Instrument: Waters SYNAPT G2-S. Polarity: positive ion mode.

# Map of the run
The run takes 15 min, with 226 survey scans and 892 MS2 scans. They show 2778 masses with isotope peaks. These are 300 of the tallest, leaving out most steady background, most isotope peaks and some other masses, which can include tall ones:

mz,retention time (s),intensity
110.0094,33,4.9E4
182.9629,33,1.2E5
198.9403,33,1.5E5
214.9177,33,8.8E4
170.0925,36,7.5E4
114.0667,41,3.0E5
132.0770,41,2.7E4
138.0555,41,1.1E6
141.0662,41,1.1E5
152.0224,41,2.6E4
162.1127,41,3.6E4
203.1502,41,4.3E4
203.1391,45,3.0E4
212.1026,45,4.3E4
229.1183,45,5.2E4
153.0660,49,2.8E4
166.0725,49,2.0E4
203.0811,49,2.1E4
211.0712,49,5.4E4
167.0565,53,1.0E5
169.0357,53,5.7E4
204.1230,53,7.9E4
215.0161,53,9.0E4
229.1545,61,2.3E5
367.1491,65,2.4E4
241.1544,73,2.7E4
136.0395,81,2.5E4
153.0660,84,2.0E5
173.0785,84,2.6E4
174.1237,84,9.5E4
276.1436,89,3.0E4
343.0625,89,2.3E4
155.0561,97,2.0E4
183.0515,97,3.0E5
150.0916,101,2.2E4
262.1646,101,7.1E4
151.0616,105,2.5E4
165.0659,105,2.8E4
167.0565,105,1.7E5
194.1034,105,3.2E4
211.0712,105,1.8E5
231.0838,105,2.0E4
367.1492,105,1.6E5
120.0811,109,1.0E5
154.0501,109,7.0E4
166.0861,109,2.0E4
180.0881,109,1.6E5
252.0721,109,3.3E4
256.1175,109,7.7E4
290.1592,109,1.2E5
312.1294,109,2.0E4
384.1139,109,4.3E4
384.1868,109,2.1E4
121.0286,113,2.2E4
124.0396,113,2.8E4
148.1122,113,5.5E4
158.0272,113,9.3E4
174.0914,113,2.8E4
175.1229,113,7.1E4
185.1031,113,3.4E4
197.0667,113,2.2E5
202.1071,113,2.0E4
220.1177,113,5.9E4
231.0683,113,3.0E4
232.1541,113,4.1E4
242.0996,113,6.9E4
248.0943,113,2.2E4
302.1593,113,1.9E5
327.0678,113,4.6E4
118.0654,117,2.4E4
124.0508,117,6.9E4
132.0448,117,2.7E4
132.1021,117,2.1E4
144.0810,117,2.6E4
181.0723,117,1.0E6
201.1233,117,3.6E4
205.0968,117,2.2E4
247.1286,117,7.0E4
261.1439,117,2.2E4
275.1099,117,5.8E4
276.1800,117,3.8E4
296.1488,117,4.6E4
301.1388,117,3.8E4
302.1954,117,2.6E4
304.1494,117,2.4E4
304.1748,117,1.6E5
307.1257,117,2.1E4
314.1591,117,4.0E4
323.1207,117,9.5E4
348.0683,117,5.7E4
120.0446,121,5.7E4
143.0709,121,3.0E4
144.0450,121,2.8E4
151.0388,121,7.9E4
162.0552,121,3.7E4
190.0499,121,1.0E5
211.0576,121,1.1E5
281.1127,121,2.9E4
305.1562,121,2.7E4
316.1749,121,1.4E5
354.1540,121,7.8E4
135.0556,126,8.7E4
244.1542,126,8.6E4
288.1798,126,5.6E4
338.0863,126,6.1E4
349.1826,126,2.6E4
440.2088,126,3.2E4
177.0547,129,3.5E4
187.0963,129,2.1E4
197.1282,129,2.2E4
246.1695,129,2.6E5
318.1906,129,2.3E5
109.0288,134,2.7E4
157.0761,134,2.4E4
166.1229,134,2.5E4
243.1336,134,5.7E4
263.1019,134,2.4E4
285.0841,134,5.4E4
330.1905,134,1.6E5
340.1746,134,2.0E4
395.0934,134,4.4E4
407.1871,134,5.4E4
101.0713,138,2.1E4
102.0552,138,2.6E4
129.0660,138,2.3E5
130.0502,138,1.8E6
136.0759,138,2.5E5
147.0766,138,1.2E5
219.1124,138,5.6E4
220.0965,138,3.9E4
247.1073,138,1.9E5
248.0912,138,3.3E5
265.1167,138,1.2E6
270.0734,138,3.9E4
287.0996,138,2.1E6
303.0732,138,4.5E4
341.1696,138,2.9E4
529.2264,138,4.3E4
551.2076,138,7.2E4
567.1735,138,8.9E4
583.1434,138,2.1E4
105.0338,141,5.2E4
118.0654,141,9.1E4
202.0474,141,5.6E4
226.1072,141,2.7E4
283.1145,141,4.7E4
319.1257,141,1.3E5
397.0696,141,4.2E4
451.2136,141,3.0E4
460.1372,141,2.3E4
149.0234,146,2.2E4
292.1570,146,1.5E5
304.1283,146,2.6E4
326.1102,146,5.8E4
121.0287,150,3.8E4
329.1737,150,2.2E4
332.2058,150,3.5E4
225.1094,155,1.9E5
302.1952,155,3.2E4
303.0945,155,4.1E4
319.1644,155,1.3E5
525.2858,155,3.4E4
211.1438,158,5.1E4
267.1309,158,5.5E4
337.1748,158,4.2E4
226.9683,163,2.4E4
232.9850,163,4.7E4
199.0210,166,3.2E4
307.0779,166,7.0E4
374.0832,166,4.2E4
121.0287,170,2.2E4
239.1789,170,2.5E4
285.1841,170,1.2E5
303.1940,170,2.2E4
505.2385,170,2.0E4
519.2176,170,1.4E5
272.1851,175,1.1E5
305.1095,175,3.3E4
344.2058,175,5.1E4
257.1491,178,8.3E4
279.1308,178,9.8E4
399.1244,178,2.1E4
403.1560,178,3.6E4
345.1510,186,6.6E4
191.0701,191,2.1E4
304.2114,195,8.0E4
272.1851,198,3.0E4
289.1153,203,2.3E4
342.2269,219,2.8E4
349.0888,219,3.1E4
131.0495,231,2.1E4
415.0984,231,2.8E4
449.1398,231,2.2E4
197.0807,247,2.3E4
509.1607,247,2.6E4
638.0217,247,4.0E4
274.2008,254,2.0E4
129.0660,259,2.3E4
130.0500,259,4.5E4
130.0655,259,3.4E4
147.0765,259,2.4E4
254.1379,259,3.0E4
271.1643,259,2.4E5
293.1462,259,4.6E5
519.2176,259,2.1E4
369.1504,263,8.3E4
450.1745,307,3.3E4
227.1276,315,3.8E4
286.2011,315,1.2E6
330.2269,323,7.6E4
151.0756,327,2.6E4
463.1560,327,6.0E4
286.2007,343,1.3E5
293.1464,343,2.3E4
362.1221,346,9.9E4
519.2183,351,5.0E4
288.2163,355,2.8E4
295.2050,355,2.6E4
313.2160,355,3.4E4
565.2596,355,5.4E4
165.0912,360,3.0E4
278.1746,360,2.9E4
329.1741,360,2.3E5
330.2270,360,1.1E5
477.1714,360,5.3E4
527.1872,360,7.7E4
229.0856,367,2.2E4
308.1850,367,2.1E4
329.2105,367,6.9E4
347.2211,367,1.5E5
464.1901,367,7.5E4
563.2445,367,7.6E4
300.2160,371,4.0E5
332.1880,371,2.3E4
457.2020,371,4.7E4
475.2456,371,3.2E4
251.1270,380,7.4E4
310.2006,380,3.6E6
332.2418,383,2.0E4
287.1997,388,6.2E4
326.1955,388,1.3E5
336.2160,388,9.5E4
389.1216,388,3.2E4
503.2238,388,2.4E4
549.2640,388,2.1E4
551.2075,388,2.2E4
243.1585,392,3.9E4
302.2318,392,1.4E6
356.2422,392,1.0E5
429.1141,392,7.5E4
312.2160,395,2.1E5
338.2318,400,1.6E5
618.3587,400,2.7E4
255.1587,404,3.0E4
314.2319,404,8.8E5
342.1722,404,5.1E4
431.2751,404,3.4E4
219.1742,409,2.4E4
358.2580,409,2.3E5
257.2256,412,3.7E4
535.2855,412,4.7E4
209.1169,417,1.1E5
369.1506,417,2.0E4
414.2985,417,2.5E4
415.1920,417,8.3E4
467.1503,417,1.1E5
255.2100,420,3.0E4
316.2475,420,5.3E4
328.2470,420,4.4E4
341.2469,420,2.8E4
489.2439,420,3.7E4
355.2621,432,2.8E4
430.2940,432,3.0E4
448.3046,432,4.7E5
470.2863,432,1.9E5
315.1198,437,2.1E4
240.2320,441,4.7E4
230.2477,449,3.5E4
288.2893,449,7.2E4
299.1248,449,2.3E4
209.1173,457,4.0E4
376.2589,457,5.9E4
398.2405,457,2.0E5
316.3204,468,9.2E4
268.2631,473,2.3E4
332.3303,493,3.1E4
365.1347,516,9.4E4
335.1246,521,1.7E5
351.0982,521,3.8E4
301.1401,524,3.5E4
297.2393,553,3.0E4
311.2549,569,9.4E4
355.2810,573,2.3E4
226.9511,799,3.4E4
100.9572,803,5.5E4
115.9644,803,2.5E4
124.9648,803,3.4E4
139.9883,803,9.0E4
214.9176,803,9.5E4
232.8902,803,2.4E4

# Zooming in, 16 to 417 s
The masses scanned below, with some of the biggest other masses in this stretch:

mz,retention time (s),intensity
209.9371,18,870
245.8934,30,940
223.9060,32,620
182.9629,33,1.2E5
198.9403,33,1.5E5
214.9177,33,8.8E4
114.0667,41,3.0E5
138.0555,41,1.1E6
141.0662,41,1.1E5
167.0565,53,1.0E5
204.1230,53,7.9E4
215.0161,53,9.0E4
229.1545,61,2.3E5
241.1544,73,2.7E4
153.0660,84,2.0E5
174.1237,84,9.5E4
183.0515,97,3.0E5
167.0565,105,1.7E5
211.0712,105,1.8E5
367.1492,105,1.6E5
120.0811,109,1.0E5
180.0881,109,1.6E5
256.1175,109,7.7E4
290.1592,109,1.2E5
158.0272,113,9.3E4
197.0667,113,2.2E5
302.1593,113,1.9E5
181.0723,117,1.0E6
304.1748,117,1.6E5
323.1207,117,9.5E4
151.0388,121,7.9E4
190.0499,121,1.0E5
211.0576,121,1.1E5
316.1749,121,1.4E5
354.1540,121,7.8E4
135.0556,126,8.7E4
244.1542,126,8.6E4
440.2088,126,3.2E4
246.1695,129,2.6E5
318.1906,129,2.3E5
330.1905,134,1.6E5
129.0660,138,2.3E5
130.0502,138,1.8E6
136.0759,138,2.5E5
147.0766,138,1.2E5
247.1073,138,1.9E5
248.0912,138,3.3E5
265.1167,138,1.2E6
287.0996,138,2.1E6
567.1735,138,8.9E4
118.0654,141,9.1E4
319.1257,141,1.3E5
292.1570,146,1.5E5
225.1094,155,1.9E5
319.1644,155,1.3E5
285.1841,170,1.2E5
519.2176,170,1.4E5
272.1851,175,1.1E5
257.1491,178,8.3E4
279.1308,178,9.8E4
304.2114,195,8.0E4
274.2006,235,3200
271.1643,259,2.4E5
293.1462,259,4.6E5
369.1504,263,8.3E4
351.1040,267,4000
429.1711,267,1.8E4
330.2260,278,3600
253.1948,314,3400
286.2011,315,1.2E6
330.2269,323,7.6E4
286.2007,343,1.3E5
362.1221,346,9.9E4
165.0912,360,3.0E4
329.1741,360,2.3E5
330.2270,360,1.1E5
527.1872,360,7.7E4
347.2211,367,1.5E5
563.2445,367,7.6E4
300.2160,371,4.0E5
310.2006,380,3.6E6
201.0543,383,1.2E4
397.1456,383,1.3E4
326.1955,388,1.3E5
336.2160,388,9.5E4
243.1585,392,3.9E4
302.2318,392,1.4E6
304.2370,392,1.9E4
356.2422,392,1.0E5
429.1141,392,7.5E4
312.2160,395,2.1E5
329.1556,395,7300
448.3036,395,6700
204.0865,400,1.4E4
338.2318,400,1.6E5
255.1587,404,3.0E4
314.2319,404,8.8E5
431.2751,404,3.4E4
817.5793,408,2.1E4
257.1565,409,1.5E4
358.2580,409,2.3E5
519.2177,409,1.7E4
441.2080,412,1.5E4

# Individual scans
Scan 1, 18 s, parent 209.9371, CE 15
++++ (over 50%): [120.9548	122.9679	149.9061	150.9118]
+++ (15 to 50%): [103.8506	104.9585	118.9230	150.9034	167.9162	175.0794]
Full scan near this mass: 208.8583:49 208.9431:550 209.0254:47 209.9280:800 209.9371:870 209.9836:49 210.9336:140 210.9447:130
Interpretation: Reads as inorganic or metal-containing ion. This scan alone may not settle the call. The spectrum may be mixed.

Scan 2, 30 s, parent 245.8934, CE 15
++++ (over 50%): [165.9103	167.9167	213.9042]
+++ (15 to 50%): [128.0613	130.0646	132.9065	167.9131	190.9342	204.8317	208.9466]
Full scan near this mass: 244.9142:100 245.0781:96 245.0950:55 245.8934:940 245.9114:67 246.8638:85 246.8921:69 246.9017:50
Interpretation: Reads as inorganic or metal-containing ion. This scan alone may not settle the call.

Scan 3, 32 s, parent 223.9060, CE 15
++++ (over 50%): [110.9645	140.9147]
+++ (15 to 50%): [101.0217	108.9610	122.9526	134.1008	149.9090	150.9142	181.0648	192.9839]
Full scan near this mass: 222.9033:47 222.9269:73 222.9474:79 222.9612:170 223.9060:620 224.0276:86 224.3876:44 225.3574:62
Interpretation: Reads as inorganic or metal-containing ion. This scan alone may not settle the call.

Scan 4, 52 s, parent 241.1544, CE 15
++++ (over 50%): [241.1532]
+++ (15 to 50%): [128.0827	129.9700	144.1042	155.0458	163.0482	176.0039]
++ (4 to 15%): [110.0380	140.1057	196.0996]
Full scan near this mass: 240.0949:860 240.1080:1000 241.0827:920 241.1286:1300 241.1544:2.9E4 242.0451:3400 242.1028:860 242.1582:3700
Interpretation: Ion formula probably C12H21N2O3+. This scan alone may not settle the call.

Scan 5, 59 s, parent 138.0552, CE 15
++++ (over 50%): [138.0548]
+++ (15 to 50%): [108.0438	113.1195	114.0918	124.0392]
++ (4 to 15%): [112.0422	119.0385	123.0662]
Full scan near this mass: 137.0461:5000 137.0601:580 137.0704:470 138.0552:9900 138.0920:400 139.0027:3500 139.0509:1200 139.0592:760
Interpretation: Ion formula probably C7H8NO2+.

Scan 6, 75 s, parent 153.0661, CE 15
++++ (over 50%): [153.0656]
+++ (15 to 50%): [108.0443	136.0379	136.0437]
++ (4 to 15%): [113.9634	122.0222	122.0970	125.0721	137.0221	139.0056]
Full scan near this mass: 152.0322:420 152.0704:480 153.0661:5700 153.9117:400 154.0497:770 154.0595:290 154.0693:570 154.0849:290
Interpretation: [M+H]+ of C7H8N2O2; best candidate, uncertain: N1-Methyl-4-pyridone-3-carboxamide, Cn1ccc(=O)c(C(N)=O)c1.

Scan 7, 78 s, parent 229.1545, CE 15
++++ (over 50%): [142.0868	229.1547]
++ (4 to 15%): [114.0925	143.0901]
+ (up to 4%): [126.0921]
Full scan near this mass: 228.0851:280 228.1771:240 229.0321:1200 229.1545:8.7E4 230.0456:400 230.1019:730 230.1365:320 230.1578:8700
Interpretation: [M]+ of C11H21N2O3; best candidate, uncertain: Tmap, CC(C(=O)N1CCCC1C(=O)[O-])[N+](C)(C)C. This scan alone may not settle the call.
Annotated peaks:
- 229.1547 C11H21N2O3+ (precursor)
- 142.0868 C7H12NO2+ loss of C4H9NO
- 114.0925 C6H12NO+ loss of C5H9NO2
Candidates for C11H20N2O3 [M]+, with the chance of each:
- Tmap, CC(C(=O)N1CCCC1C(=O)[O-])[N+](C)(C)C: 0.63
- not listed: 0.37

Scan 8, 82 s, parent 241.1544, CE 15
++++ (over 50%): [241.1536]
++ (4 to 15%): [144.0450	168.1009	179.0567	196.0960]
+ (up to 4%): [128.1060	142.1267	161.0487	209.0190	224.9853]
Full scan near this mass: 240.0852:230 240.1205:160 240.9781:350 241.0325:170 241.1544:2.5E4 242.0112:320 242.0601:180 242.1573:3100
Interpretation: Ion formula probably C12H21N2O3+. This scan alone may not settle the call.

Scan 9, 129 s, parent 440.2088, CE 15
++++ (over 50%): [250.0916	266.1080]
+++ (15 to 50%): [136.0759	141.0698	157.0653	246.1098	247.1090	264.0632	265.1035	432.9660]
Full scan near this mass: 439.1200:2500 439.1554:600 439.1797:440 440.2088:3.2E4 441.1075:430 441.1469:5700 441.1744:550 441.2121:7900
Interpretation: Low-mass fragments fit 141.0698 C11H9+.

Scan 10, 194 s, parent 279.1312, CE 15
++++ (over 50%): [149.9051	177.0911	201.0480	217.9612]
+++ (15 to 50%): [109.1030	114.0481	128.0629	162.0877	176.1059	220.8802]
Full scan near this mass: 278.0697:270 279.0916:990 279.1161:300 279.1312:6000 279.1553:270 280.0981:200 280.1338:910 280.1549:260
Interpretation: Ion formula C12H20N2NaO4+; adduct and structure open. This scan alone may not settle the call. Some main peaks are unassigned, so the spectrum may be mixed.

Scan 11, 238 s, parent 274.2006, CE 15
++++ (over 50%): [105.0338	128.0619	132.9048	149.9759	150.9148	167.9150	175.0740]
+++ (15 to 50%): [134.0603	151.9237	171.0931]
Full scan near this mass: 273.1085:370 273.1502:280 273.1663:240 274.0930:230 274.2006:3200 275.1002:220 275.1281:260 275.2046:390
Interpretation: Unknown.

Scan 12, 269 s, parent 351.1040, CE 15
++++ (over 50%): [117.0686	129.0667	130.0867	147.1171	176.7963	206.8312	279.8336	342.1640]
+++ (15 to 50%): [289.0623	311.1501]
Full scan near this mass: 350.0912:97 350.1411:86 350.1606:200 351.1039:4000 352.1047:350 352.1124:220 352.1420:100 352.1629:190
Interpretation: Ion formula probably C16H19N2O5S+. This scan alone may not settle the call. Some main peaks are unassigned, so the spectrum may be mixed.

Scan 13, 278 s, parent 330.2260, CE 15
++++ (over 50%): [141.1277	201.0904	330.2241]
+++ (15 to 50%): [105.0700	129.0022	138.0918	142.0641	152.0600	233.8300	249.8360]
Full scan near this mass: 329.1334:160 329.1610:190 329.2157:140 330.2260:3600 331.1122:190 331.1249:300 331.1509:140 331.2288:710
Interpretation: Low-mass fragments fit 105.0700 C8H9+.

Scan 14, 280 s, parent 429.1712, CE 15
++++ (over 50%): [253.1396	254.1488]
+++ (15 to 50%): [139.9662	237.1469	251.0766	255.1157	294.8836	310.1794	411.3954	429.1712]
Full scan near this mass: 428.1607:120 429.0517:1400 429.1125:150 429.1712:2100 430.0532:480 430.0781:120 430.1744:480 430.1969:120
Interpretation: Precursor loses C6H8O6 to 253.1396. The spectrum may be mixed.

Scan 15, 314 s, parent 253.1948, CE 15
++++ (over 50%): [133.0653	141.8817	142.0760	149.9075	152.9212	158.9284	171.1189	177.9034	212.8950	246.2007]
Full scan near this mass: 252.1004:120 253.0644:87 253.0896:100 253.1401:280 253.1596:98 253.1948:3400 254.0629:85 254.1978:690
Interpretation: Ion formula probably C19H25+. May be an in-source fragment. Some main peaks are unassigned, so the spectrum may be mixed.

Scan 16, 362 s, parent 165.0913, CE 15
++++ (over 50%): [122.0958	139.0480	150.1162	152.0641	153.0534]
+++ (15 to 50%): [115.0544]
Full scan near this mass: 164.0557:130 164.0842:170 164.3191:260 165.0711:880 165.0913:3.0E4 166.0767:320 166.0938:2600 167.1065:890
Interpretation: Ion formula C10H13O2+; adduct and structure open. This scan alone may not settle the call.

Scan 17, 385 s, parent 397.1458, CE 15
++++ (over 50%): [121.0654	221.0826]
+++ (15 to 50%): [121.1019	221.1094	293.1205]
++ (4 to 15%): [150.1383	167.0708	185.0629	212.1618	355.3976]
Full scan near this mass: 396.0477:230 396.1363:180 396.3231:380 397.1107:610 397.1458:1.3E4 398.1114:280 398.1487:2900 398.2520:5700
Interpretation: Ion formula probably C17H26NaO9+. This spectrum alone may not be enough to confirm it.
Annotated peaks:
- 293.1205 C10H22NaO8+ loss of C7H4O
- 221.0826 C12H13O4+
- 167.0708 C9H11O3+
- 121.1019 C9H13+
- 121.0654 C8H9O+
Candidates for C17H26O9 [M+Na]+, with the chance of each:
- Dihydrosyringin, COc1cc(CCCO)cc(OC)c1OC1OC(CO)C(O)C(O)C1O: 0.11
- not listed: 0.89

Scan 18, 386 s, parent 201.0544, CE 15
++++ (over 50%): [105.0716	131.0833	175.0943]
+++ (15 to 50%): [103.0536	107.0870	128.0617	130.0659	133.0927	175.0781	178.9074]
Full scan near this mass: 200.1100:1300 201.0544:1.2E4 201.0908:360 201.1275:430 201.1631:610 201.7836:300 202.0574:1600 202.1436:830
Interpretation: Ion formula probably C12H9O3+. This scan alone may not settle the call. Some main peaks are unassigned, so the spectrum may be mixed.

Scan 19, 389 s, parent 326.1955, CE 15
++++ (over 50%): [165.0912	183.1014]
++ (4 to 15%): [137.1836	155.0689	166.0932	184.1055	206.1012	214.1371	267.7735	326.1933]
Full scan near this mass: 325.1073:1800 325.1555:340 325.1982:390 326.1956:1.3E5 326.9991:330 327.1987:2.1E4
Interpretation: Ranked ion formulas (unconfirmed): C17H28NO5+ 0.48.

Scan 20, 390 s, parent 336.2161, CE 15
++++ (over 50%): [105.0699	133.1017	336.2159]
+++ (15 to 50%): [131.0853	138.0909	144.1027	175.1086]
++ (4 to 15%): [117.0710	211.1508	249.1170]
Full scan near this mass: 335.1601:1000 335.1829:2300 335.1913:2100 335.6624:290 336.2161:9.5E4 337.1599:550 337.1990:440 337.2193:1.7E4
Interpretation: Ion formula probably C19H30NO4+.

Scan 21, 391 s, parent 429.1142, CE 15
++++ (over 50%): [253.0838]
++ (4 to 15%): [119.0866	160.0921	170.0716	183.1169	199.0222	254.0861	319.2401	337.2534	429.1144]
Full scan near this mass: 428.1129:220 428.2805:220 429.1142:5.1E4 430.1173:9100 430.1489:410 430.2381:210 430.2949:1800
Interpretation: Ion formula probably C20H22NaO9+. This scan alone may not settle the call.
Annotated peaks:
- 429.1144 C20H22NaO9+ (precursor)
- 253.0838 C14H14NaO3+ loss of C6H8O6
- 183.1169 C14H15+
- 119.0866 C9H11+

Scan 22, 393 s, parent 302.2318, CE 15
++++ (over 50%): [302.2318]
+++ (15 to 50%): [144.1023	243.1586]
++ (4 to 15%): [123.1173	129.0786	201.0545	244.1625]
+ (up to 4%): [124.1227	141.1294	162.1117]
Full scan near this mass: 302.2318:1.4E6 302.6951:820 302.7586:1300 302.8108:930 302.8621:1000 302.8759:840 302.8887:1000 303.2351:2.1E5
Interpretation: Probably CAR 9:0, C16H31NO4, as [M+H]+.
Annotated peaks:
- 302.2318 C16H32NO4+ (precursor)
- 243.1586 C13H23O4+ loss of C3H9N
- 162.1117 C7H16NO3+ loss of C9H16O
- 144.1023 C7H14NO2+ loss of C9H18O2
- 123.1173 C9H15+ loss of C7H17NO4

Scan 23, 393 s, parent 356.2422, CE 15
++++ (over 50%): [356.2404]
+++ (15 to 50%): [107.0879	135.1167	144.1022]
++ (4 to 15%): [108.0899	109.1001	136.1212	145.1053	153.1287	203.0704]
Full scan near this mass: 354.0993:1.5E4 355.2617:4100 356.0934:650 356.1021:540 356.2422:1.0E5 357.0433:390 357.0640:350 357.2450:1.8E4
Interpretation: Ion formula probably C19H34NO5+.

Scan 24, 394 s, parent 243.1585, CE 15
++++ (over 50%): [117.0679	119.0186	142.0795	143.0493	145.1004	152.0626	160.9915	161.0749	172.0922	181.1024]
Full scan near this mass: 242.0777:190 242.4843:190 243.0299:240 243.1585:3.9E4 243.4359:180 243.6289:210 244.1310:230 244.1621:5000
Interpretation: Elutes with scan 22, which has this ion among its fragments, so it may be a piece broken off in the ion source. Without that clue: Ion formula probably C13H23O4+. May be an in-source fragment. Some main peaks are unassigned, so the spectrum may be mixed.

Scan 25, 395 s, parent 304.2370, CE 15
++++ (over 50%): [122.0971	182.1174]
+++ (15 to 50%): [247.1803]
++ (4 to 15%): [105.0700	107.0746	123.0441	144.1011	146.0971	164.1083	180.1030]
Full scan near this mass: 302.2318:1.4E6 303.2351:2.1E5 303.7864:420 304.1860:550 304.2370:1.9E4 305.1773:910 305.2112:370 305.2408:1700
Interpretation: Low-mass fragments fit 164.1083 C10H14NO+, 146.0971 C10H12N+, 122.0971 C8H12N+, 105.0700 C8H9+.

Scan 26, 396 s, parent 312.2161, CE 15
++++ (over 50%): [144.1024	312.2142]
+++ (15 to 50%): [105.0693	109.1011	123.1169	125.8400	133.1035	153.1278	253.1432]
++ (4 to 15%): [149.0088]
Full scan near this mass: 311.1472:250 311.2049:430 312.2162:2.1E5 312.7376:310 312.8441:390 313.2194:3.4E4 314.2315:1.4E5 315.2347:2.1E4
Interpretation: Ion formula probably C17H30NO4+. Likely class: Fatty Acyls.
Annotated peaks:
- 312.2142 C17H30NO4+ (precursor)
- 253.1432 C14H21O4+ loss of C3H9N
- 153.1278 C10H17O+ loss of C7H13NO3
- 144.1024 C7H14NO2+ loss of C10H16O2
- 123.1169 C9H15+ loss of C8H15NO4
- 109.1011 C8H13+
- 105.0693 C8H9+
Candidates for C17H29NO4 [M+H]+, with the chance of each:
- CC(C)=CCCC(C)=CC(=O)OC(CC(=O)[O-])C[N+](C)(C)C: 0.13
- COCCN(CCC(=O)OC)C(=O)C1C(C=C(C)C)C1(C)C: 0.04
- not listed: 0.83

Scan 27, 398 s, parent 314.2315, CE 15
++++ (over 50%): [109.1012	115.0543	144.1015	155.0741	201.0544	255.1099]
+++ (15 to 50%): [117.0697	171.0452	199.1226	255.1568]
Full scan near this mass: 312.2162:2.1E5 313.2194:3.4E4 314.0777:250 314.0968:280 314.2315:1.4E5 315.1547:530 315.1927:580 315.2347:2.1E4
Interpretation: Ion formula probably C17H32NO4+. This scan alone may not settle the call.

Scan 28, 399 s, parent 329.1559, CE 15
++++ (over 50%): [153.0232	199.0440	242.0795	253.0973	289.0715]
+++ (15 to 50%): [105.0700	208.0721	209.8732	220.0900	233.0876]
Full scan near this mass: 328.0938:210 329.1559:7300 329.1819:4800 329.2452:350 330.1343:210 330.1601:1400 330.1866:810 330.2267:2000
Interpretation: Low-mass fragments fit 105.0700 C8H9+. The spectrum may be mixed.

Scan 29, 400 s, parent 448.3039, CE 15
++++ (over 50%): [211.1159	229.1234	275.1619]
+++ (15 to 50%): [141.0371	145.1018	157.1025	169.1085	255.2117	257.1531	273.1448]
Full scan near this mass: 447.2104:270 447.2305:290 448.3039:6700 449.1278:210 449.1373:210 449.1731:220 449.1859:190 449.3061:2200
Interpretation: Ion formula probably C26H42NO5+.

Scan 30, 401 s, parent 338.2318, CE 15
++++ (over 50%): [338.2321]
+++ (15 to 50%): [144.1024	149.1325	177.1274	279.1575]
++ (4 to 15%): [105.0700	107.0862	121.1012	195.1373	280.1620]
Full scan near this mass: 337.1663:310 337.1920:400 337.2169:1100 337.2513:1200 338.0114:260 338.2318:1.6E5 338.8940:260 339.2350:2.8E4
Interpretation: Probably CAR 12:3, C19H31NO4, as [M+H]+.
Annotated peaks:
- 338.2321 C19H32NO4+ (precursor)
- 279.1575 C16H23O4+ loss of C3H9N
- 195.1373 C12H19O2+ loss of C7H13NO2
- 177.1274 C12H17O+ loss of C7H15NO3
- 149.1325 C11H17+ loss of C8H15NO4
- 144.1024 C7H14NO2+ loss of C12H18O2
- 121.1012 C9H13+
- 107.0862 C8H11+
- 105.0700 C8H9+

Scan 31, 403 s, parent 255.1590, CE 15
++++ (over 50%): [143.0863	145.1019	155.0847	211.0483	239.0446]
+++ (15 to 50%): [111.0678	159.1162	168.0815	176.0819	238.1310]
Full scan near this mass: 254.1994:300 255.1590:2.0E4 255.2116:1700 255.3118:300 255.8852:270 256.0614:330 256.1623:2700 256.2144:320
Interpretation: Ion formula probably C14H23O4+. May be an in-source fragment. Some main peaks are unassigned, so the spectrum may be mixed.

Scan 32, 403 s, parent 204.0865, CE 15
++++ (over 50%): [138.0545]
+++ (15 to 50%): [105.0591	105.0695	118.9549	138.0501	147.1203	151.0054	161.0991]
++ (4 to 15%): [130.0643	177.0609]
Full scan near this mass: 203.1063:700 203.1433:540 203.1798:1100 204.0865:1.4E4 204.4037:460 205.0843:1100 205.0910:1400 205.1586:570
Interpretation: Ion formula C8H14NO5+; adduct and structure open. This scan alone may not settle the call. Some main peaks are unassigned, so the spectrum may be mixed.

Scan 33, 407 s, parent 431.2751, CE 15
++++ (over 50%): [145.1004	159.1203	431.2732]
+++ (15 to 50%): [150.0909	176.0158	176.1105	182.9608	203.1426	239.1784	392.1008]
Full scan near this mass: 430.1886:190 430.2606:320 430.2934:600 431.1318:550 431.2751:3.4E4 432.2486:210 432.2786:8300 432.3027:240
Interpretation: Unassigned.

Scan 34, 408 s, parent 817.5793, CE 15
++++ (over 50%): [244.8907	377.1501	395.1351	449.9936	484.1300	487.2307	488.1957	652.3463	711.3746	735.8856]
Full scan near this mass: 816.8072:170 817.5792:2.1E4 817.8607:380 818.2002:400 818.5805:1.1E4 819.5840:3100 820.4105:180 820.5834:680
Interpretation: Ion formula probably C48H81O10+. This scan alone may not settle the call. Some main peaks are unassigned, so the spectrum may be mixed.

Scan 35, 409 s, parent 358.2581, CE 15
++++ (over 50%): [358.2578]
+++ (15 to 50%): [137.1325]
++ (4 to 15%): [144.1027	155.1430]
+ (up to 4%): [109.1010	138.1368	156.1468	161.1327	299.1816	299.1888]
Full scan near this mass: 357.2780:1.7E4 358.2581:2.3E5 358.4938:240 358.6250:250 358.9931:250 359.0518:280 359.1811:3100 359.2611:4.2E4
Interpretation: Likely formula C19H35NO5 ([M+H]+, ion C19H36NO5+).
Annotated peaks:
- 358.2578 C19H36NO5+ (precursor)
- 161.1327 C12H17+
- 155.1430 C10H19O+
- 144.1027 C7H14NO2+
- 137.1325 C10H17+
- 109.1010 C8H13+

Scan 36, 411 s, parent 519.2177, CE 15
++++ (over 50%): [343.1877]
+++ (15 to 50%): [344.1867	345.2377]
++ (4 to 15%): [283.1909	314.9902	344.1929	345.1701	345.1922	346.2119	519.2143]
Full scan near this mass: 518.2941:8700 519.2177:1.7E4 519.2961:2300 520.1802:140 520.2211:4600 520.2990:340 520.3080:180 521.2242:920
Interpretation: Likely formula C25H36O10 ([M+Na]+, ion C25H36NaO10+). This scan alone may not settle the call.
Annotated peaks:
- 343.1877 C19H28NaO4+ loss of C6H8O6
- 283.1909 C16H27O4+

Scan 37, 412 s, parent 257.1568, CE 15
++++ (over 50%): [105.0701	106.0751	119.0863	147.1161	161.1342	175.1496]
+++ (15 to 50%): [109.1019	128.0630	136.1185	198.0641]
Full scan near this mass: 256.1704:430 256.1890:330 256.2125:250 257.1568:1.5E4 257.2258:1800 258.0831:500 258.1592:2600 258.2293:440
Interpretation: Low-mass fragments fit 109.1019 C8H13+. Ranked ion formulas (unconfirmed): C14H25O2S+ 0.40.

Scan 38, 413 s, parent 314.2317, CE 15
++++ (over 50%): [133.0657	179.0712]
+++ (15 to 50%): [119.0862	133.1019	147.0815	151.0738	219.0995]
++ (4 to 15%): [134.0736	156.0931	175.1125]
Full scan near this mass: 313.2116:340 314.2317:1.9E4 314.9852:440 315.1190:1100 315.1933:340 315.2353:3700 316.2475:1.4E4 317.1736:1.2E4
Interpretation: Ion formula probably C17H32NO4+. This scan alone may not settle the call. Some main peaks are unassigned, so the spectrum may be mixed.

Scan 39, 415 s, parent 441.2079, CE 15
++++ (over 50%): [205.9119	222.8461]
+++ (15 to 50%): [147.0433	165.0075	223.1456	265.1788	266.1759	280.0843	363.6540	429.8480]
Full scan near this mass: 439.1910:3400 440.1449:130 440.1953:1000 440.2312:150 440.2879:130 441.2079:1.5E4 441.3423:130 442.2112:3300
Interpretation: Ion formula C20H34NaO9+; adduct and structure open. This scan alone may not settle the call. Some main peaks are unassigned, so the spectrum may be mixed.

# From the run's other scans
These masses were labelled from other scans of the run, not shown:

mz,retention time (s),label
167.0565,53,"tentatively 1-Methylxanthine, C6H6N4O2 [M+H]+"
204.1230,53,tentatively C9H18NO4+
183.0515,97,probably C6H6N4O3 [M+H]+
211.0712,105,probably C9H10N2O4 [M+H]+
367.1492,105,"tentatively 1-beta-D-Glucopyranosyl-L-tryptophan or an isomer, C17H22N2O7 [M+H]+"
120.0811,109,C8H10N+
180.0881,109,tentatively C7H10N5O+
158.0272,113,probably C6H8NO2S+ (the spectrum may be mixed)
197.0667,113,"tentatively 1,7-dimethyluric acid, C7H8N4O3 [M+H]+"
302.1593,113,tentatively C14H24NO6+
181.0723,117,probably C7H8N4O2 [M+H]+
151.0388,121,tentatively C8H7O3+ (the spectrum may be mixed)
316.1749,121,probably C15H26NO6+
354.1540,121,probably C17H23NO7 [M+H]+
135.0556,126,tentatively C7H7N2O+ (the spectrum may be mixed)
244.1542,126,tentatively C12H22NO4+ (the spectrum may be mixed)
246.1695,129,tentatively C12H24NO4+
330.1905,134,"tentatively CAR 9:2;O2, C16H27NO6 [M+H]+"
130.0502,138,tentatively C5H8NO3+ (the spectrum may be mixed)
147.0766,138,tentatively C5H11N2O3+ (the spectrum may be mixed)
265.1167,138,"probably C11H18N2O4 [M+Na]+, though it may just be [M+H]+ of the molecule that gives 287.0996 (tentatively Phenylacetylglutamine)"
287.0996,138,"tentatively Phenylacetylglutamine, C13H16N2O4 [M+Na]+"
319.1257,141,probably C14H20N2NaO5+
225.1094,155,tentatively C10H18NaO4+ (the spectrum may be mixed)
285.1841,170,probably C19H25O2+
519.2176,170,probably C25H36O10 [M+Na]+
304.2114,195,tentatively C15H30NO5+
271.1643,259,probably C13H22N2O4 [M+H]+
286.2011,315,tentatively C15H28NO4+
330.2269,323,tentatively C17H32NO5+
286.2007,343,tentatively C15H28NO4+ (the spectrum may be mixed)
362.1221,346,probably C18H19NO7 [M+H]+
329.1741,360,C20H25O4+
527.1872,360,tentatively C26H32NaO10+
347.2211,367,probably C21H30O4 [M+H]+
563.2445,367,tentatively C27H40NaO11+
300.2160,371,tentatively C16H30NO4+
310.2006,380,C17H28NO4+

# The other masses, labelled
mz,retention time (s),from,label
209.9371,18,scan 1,probably an inorganic or metal-containing ion
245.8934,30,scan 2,probably an inorganic or metal-containing ion
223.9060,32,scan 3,probably an inorganic or metal-containing ion
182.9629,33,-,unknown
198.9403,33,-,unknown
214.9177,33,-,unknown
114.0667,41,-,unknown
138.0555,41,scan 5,tentatively C7H8NO2+
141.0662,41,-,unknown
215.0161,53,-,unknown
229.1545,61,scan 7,"tentatively Tmap, C11H21N2O3 [M]+"
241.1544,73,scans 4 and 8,tentatively C12H21N2O3+
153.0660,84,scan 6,"tentatively N1-Methyl-4-pyridone-3-carboxamide, C7H8N2O2 [M+H]+"
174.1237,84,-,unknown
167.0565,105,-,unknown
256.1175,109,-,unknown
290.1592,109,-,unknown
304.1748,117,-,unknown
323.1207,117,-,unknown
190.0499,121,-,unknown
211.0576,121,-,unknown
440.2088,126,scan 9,unknown
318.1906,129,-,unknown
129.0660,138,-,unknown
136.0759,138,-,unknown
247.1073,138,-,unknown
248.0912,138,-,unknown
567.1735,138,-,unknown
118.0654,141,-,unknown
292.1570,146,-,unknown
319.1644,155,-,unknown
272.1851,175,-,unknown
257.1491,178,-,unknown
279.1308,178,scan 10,probably C12H20N2NaO4+ (the spectrum may be mixed)
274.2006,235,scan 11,unknown
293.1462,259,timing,probably [M+Na]+ of the molecule that gives 271.1643 (C13H22N2O4)
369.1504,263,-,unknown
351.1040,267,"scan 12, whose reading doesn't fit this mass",unknown
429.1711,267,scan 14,unknown
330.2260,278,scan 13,unknown
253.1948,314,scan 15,tentatively C19H25+ (the spectrum may be mixed)
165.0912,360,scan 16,probably C10H13O2+
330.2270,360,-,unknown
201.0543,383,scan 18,tentatively C12H9O3+ (the spectrum may be mixed)
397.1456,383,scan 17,tentatively C17H26NaO9+
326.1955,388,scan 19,unknown
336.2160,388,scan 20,tentatively C19H30NO4+
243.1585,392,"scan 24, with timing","C13H23O4+, probably an in-source fragment of the molecule that gives 302.2318 (likely CAR 9:0)"
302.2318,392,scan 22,"likely CAR 9:0, C16H31NO4 [M+H]+"
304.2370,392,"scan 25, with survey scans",probably an isotope peak of 302.2318
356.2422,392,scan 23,tentatively C19H34NO5+
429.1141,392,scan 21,tentatively C20H22NaO9+
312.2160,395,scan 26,tentatively C17H30NO4+
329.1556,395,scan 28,unknown
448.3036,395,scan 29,tentatively C26H42NO5+
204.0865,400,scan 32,probably C8H14NO5+ (the spectrum may be mixed)
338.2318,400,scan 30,"likely CAR 12:3, C19H31NO4 [M+H]+"
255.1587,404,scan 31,tentatively C14H23O4+ (the spectrum may be mixed)
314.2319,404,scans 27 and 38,tentatively C17H32NO4+
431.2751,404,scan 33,unknown
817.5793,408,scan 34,tentatively C48H81O10+ (the spectrum may be mixed)
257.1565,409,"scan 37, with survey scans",probably an isotope peak of 255.1587
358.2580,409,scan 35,probably C19H35NO5 [M+H]+
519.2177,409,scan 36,probably C25H36O10 [M+Na]+
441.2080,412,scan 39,probably C20H34NaO9+ (the spectrum may be mixed)

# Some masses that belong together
- At 259 s, 2 masses probably come from one molecule, C13H22N2O4: 271.1643 [M+H]+ and 293.1462 [M+Na]+.
- At 392 s, 2 masses probably come from one molecule, likely CAR 9:0 (C16H31NO4): 302.2318 [M+H]+ and 243.1585 fragment.